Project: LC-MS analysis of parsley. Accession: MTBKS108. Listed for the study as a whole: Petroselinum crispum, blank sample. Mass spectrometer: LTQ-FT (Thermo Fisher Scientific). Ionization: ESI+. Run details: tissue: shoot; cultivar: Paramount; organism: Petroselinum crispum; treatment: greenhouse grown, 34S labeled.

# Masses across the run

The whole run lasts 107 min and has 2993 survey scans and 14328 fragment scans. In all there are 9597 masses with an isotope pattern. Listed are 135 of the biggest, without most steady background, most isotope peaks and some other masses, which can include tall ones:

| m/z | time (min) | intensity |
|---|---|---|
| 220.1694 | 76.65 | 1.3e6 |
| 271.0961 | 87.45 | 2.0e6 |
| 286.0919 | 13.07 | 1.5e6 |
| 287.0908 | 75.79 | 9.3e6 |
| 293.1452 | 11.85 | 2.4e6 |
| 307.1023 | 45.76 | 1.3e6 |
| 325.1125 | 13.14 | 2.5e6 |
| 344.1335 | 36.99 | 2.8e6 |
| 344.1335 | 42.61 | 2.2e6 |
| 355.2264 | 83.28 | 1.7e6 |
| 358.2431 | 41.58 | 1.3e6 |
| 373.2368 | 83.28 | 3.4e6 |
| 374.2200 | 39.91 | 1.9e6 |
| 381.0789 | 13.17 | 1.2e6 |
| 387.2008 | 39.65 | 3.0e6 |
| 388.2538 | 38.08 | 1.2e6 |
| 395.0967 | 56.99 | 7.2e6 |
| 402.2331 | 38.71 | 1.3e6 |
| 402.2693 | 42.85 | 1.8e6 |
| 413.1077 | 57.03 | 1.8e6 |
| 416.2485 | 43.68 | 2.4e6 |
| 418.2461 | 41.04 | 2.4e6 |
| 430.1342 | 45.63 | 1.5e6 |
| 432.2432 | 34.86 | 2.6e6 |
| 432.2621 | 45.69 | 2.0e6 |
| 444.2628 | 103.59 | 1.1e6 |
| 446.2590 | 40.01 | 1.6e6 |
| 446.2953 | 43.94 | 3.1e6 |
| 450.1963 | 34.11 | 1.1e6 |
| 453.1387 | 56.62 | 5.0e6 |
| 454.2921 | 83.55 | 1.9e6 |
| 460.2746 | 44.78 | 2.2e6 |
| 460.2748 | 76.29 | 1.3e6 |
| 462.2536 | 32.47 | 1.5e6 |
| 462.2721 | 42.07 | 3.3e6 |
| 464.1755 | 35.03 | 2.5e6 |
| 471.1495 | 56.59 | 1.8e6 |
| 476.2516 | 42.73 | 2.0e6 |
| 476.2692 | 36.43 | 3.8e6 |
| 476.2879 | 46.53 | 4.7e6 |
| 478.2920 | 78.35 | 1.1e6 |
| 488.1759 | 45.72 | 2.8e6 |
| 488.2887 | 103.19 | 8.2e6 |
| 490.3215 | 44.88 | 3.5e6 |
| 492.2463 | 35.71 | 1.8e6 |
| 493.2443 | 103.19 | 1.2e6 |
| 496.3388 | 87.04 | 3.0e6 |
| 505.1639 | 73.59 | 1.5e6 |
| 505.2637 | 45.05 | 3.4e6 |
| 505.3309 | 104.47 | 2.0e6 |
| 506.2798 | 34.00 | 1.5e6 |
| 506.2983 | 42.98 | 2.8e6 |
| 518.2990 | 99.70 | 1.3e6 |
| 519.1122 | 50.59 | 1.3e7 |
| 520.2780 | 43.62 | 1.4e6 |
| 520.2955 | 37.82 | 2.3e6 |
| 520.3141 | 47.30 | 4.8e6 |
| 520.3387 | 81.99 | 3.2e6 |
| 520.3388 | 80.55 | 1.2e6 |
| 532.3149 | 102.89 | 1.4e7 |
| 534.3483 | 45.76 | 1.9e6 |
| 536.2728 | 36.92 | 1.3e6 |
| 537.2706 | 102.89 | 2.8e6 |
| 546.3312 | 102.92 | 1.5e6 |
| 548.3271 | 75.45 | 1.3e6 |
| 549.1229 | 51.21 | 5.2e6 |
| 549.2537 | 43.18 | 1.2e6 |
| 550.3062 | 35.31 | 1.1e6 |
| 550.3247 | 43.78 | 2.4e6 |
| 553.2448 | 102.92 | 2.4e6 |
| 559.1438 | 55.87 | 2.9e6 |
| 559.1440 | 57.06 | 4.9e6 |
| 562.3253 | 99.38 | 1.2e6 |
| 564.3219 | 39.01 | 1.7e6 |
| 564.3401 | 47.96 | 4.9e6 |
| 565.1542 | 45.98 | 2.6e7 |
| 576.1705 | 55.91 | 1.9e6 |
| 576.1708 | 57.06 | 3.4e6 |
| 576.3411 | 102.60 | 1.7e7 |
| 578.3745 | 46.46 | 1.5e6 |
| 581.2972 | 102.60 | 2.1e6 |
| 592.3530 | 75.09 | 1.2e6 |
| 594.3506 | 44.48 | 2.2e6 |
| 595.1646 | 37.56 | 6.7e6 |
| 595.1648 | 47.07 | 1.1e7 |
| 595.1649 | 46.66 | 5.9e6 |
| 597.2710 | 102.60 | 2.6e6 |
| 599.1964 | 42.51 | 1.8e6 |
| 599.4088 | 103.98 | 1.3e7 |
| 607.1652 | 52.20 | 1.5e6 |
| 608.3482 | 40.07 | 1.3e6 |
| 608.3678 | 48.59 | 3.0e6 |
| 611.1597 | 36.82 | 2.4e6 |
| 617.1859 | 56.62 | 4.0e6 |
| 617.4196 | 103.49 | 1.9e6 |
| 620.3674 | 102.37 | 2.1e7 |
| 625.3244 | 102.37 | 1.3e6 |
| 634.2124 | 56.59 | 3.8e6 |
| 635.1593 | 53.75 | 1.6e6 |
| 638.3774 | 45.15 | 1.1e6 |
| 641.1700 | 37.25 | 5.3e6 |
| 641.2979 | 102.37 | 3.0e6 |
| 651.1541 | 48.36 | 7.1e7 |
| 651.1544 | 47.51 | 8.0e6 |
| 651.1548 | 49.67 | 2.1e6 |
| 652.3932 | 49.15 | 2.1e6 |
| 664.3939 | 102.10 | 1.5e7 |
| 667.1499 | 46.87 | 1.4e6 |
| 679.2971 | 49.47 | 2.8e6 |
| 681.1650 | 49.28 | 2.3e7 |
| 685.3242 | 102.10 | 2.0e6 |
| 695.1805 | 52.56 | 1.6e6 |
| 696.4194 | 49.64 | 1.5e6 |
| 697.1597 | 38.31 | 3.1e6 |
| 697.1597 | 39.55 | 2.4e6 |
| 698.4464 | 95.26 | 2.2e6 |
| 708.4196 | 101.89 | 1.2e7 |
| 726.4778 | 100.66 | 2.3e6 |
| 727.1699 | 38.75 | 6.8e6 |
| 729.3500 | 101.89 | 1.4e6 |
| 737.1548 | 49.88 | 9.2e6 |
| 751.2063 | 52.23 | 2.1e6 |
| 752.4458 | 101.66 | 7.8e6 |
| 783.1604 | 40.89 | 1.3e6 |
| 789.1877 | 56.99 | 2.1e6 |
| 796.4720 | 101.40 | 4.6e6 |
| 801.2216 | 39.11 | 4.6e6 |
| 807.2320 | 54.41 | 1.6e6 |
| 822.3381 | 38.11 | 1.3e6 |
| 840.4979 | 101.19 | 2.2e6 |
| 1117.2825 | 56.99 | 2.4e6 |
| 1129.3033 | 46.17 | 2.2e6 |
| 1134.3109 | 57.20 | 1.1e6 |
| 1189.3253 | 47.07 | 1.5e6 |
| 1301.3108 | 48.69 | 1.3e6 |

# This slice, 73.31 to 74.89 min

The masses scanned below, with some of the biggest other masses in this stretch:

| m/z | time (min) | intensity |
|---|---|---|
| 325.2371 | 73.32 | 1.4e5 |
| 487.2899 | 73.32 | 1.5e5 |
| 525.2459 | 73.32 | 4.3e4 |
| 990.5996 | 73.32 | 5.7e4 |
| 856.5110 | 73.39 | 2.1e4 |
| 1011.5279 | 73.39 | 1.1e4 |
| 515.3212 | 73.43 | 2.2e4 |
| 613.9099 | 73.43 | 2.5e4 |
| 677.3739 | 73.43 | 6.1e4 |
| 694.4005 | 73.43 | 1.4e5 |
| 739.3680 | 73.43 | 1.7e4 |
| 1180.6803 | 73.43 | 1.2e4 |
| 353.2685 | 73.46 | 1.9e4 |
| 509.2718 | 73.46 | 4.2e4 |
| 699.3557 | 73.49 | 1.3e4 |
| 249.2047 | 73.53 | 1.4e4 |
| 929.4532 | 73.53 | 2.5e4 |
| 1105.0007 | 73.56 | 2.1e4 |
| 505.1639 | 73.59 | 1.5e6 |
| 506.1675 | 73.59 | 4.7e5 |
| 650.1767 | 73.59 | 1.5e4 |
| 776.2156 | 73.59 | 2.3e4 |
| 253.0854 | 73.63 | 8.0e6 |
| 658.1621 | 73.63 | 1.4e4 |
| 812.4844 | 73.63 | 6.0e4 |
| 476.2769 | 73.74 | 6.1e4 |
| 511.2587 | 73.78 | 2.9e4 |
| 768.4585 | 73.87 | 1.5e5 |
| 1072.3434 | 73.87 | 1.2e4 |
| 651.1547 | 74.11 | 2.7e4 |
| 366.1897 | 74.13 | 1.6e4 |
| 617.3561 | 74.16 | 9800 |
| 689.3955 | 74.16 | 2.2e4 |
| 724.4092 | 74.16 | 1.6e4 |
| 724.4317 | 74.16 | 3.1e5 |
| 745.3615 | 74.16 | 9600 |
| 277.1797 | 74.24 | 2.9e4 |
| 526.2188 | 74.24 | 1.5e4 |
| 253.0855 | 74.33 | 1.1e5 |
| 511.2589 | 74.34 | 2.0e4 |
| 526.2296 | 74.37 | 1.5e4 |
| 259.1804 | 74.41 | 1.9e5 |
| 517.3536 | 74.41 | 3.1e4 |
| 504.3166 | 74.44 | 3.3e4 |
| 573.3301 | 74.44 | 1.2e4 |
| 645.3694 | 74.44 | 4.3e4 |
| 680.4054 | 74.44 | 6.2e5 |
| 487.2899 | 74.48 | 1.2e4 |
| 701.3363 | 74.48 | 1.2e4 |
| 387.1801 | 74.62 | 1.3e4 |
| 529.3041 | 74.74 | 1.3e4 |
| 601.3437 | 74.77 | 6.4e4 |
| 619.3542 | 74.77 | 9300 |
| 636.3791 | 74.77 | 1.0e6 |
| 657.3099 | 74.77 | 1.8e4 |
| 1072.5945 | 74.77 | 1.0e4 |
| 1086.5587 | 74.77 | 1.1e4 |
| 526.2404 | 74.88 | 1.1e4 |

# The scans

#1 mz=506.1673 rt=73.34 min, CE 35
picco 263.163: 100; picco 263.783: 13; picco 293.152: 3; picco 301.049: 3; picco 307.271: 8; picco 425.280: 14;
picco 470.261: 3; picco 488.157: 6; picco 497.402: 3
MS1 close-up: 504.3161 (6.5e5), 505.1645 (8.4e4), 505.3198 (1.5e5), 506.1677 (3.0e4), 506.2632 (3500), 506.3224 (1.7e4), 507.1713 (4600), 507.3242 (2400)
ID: Candidate ion formulas, none certain: C23H29N3O8P+, score 0.25. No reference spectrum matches.

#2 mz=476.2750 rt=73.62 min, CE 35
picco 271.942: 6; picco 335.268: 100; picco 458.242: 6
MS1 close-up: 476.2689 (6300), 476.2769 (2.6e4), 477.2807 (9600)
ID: Composition C23H43NO7P+; not identified further. A better scan would help confirm this.

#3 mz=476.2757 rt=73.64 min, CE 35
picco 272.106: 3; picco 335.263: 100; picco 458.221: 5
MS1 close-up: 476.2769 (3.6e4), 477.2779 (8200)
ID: Composition C23H43NO7P+; not identified further. A better scan would help confirm this. Some main peaks are unassigned, so the spectrum may be mixed.

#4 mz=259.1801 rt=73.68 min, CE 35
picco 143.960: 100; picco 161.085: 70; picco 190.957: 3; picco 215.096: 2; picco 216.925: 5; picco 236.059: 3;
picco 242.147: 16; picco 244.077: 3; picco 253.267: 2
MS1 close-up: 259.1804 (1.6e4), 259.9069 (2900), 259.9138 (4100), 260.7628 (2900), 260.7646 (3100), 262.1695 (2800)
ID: Composition C16H23N2O+; not identified further. A better scan would help confirm this. Some main peaks are unassigned, so the spectrum may be mixed.

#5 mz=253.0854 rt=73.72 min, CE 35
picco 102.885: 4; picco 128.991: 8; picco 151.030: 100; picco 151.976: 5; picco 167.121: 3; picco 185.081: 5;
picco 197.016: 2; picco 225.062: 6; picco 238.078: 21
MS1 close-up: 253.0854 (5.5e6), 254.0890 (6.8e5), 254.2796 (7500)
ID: Composition C16H13O3+; not identified further. A better scan would help confirm this. Some main peaks are unassigned, so the spectrum may be mixed.

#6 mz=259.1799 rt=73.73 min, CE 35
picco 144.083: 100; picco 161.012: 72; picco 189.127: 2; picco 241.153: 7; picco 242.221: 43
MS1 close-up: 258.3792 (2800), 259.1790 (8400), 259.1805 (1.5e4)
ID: Composition C16H23N2O+; not identified further. A better scan would help confirm this. Some main peaks are unassigned, so the spectrum may be mixed.

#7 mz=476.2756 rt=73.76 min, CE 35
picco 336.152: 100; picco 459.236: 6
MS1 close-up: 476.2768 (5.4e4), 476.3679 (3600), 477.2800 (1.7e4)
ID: Composition C23H43NO7P+; not identified further. A better scan would help confirm this. Some main peaks are unassigned, so the spectrum may be mixed.

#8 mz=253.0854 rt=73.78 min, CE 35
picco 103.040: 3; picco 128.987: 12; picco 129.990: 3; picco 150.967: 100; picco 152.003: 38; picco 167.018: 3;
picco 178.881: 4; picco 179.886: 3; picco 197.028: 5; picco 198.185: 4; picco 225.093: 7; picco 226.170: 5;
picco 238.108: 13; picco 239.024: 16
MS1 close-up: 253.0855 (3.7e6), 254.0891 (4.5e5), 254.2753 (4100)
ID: Composition C16H13O3+; not identified further. A better scan would help confirm this.

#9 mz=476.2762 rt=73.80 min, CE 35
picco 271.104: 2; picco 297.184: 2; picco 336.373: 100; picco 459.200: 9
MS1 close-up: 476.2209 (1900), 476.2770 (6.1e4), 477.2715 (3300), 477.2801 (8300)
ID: Composition C23H43NO7P+; not identified further. A better scan would help confirm this. Some main peaks are unassigned, so the spectrum may be mixed.

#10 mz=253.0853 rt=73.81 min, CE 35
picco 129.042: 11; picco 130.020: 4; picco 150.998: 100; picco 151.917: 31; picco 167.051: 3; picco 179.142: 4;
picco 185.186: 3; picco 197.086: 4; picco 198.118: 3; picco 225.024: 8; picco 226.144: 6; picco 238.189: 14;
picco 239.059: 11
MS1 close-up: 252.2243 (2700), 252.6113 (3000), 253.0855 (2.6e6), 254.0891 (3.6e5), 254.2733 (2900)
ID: Composition C16H13O3+; not identified further. A better scan would help confirm this.

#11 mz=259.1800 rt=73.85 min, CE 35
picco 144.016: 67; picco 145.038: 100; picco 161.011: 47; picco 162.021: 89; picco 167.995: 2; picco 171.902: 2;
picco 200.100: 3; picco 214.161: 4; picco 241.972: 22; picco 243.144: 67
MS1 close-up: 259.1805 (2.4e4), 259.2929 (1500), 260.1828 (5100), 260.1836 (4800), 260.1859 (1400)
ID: Composition C16H23N2O+; not identified further. A better scan would help confirm this. Some main peaks are unassigned, so the spectrum may be mixed.

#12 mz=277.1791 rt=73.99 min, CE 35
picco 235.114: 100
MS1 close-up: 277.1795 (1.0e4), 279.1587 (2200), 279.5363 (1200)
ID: Ion formula probably C17H25O3+. A better scan would help confirm this. Some main peaks are unassigned, so the spectrum may be mixed.

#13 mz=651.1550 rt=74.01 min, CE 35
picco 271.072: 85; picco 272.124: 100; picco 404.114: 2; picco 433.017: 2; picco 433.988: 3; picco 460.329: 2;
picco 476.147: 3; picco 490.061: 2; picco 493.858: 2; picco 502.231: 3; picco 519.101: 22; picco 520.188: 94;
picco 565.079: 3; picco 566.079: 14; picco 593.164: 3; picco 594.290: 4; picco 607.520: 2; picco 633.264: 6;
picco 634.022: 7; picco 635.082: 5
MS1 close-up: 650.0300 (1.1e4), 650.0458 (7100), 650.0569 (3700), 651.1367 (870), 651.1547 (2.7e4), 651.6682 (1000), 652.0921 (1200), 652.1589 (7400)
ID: Composition C29H31O17+; not identified further. A better scan would help confirm this. Some main peaks are unassigned, so the spectrum may be mixed.

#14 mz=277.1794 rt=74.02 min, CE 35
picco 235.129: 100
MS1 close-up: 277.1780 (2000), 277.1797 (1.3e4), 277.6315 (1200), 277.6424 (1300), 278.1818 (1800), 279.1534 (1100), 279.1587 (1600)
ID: Ion formula probably C17H25O3+. A better scan would help confirm this. Some main peaks are unassigned, so the spectrum may be mixed.

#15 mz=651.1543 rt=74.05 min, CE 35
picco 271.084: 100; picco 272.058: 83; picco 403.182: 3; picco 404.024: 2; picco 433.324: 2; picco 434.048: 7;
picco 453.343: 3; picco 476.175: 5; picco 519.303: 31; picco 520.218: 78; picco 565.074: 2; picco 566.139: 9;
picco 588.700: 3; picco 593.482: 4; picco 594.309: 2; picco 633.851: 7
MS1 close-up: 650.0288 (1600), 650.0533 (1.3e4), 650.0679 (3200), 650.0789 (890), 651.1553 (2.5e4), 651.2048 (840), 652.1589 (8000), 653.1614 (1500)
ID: Composition C29H31O17+; not identified further. A better scan would help confirm this. Some main peaks are unassigned, so the spectrum may be mixed.

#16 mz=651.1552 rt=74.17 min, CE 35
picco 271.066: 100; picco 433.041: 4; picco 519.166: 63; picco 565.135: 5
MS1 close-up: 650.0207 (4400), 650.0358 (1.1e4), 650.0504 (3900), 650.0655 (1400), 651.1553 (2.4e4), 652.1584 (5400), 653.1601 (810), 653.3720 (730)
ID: Composition C29H31O17+; not identified further. A better scan would help confirm this.

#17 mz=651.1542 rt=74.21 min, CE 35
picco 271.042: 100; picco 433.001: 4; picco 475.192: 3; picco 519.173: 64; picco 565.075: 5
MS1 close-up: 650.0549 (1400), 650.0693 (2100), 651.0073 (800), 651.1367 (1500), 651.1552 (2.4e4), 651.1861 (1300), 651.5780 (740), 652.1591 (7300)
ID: Composition C29H31O17+; not identified further. A better scan would help confirm this.

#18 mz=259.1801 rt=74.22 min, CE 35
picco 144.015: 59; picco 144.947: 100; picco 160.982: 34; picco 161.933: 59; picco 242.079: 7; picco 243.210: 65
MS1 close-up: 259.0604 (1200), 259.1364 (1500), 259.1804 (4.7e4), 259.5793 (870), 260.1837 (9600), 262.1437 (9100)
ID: Composition C16H23N2O+; not identified further. A better scan would help confirm this. Some main peaks are unassigned, so the spectrum may be mixed.

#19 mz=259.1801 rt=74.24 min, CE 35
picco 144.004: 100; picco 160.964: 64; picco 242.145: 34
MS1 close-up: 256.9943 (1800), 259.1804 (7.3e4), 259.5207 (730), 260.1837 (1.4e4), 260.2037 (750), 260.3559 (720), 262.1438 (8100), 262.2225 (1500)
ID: Composition C16H23N2O+; not identified further. A better scan would help confirm this. Some main peaks are unassigned, so the spectrum may be mixed.

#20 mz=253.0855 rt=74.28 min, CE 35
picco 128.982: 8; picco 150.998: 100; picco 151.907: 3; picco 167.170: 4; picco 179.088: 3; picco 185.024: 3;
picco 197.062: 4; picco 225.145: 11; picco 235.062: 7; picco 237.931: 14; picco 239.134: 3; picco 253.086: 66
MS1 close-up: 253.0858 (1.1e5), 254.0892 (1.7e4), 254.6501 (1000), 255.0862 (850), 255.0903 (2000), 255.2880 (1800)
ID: Composition C16H13O3+; not identified further. A better scan would help confirm this. Some main peaks are unassigned, so the spectrum may be mixed.

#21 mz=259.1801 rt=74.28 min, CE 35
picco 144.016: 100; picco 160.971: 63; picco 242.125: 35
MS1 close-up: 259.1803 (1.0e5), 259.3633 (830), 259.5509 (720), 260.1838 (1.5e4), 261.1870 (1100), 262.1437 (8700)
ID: Composition C16H23N2O+; not identified further. A better scan would help confirm this. Some main peaks are unassigned, so the spectrum may be mixed.

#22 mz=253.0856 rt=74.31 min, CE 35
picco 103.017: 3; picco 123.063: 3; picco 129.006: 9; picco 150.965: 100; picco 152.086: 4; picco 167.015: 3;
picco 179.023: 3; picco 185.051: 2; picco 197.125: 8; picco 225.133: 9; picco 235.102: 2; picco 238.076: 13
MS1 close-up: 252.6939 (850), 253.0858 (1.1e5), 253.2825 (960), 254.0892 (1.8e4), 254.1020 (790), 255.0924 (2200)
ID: Composition C16H13O3+; not identified further. A better scan would help confirm this. Some main peaks are unassigned, so the spectrum may be mixed.

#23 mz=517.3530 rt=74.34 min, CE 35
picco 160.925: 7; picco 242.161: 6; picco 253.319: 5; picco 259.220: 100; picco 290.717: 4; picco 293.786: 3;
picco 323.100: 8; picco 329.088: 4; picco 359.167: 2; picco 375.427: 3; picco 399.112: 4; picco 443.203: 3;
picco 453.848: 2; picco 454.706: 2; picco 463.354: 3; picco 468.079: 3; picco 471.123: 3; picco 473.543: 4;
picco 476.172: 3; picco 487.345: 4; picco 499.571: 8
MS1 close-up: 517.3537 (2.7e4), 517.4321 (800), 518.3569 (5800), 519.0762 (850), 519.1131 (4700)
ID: Ion formula probably C32H45N4O2+. This ion alone may not settle the call. Some main peaks are unassigned, so the spectrum may be mixed.

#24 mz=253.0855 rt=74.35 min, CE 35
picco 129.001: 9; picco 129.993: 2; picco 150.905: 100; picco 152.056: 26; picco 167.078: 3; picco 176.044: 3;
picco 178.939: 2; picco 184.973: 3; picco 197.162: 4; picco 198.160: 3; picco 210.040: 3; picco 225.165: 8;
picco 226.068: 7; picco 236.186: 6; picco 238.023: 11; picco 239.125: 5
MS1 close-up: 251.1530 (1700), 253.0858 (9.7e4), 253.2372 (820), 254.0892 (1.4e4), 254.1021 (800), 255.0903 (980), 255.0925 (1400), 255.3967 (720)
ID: Composition C16H13O3+; not identified further. A better scan would help confirm this.

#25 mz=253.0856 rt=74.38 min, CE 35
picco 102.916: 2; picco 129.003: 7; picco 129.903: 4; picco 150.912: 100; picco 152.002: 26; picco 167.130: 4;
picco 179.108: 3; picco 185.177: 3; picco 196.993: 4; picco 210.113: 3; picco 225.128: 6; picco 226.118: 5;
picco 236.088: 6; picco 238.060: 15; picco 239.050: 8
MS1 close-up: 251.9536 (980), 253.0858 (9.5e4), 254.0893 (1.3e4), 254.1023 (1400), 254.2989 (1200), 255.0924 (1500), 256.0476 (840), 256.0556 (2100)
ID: Composition C16H13O3+; not identified further. A better scan would help confirm this.

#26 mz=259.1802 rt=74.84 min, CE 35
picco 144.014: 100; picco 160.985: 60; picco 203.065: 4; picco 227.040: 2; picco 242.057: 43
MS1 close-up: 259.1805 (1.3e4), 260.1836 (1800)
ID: Composition C16H23N2O+; not identified further. A better scan would help confirm this. Some main peaks are unassigned, so the spectrum may be mixed.

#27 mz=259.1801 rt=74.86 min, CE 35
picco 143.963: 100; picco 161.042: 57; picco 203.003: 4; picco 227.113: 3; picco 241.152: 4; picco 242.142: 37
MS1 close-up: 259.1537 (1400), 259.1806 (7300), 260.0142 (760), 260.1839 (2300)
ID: Composition C16H23N2O+; not identified further. A better scan would help confirm this. Some main peaks are unassigned, so the spectrum may be mixed.

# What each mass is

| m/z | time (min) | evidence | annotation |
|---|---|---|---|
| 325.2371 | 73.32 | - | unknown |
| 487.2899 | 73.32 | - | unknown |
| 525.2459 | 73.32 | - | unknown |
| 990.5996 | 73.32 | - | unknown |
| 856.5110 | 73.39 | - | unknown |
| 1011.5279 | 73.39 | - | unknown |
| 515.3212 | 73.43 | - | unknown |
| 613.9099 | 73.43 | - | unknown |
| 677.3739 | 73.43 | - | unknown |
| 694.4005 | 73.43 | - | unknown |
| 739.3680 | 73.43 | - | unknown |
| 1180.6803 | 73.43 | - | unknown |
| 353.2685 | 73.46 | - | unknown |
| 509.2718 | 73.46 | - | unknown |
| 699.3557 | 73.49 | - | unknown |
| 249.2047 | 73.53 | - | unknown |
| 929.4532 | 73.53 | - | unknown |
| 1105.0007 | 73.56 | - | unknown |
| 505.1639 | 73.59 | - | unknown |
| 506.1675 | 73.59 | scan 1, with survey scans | probably an isotope peak of 505.1639 |
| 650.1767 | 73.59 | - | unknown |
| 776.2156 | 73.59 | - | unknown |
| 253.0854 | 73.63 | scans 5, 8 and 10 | probably C16H13O3+ (the spectrum may be mixed) |
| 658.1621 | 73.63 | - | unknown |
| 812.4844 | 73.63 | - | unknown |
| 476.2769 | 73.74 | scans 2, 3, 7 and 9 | probably C23H43NO7P+ |
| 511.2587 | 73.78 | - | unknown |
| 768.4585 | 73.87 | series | likely a PEG-type polymer or detergent, one of a series 44.026 Da apart in neutral mass |
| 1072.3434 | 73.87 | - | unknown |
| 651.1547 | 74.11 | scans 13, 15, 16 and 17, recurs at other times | probably C29H31O17+ (the spectrum may be mixed) (perhaps background, or a peak's tail) |
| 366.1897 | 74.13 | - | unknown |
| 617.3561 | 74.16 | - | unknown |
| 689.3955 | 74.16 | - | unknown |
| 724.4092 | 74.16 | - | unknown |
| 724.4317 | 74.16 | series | likely a PEG-type polymer or detergent, one of a series 44.026 Da apart in neutral mass |
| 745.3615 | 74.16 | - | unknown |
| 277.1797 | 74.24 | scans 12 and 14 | tentatively C17H25O3+ (the spectrum may be mixed) |
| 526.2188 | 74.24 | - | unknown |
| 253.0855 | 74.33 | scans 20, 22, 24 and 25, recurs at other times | probably C16H13O3+ (the spectrum may be mixed) (perhaps background, or a peak's tail) |
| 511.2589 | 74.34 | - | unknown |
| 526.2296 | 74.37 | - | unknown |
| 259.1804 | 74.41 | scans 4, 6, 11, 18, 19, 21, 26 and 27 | probably C16H23N2O+ (the spectrum may be mixed) |
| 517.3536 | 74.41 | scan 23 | tentatively C32H45N4O2+ (the spectrum may be mixed) |
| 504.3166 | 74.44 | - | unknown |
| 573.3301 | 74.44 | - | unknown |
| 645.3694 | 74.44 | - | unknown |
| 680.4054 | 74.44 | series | likely a PEG-type polymer or detergent, one of a series 44.026 Da apart in neutral mass |
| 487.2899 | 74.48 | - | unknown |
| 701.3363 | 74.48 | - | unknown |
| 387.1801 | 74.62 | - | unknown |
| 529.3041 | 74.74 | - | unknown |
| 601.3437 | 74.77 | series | likely a PEG-type polymer or detergent, one of a series 44.026 Da apart in neutral mass |
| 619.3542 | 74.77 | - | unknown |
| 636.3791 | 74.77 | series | likely a PEG-type polymer or detergent, one of a series 44.026 Da apart in neutral mass |
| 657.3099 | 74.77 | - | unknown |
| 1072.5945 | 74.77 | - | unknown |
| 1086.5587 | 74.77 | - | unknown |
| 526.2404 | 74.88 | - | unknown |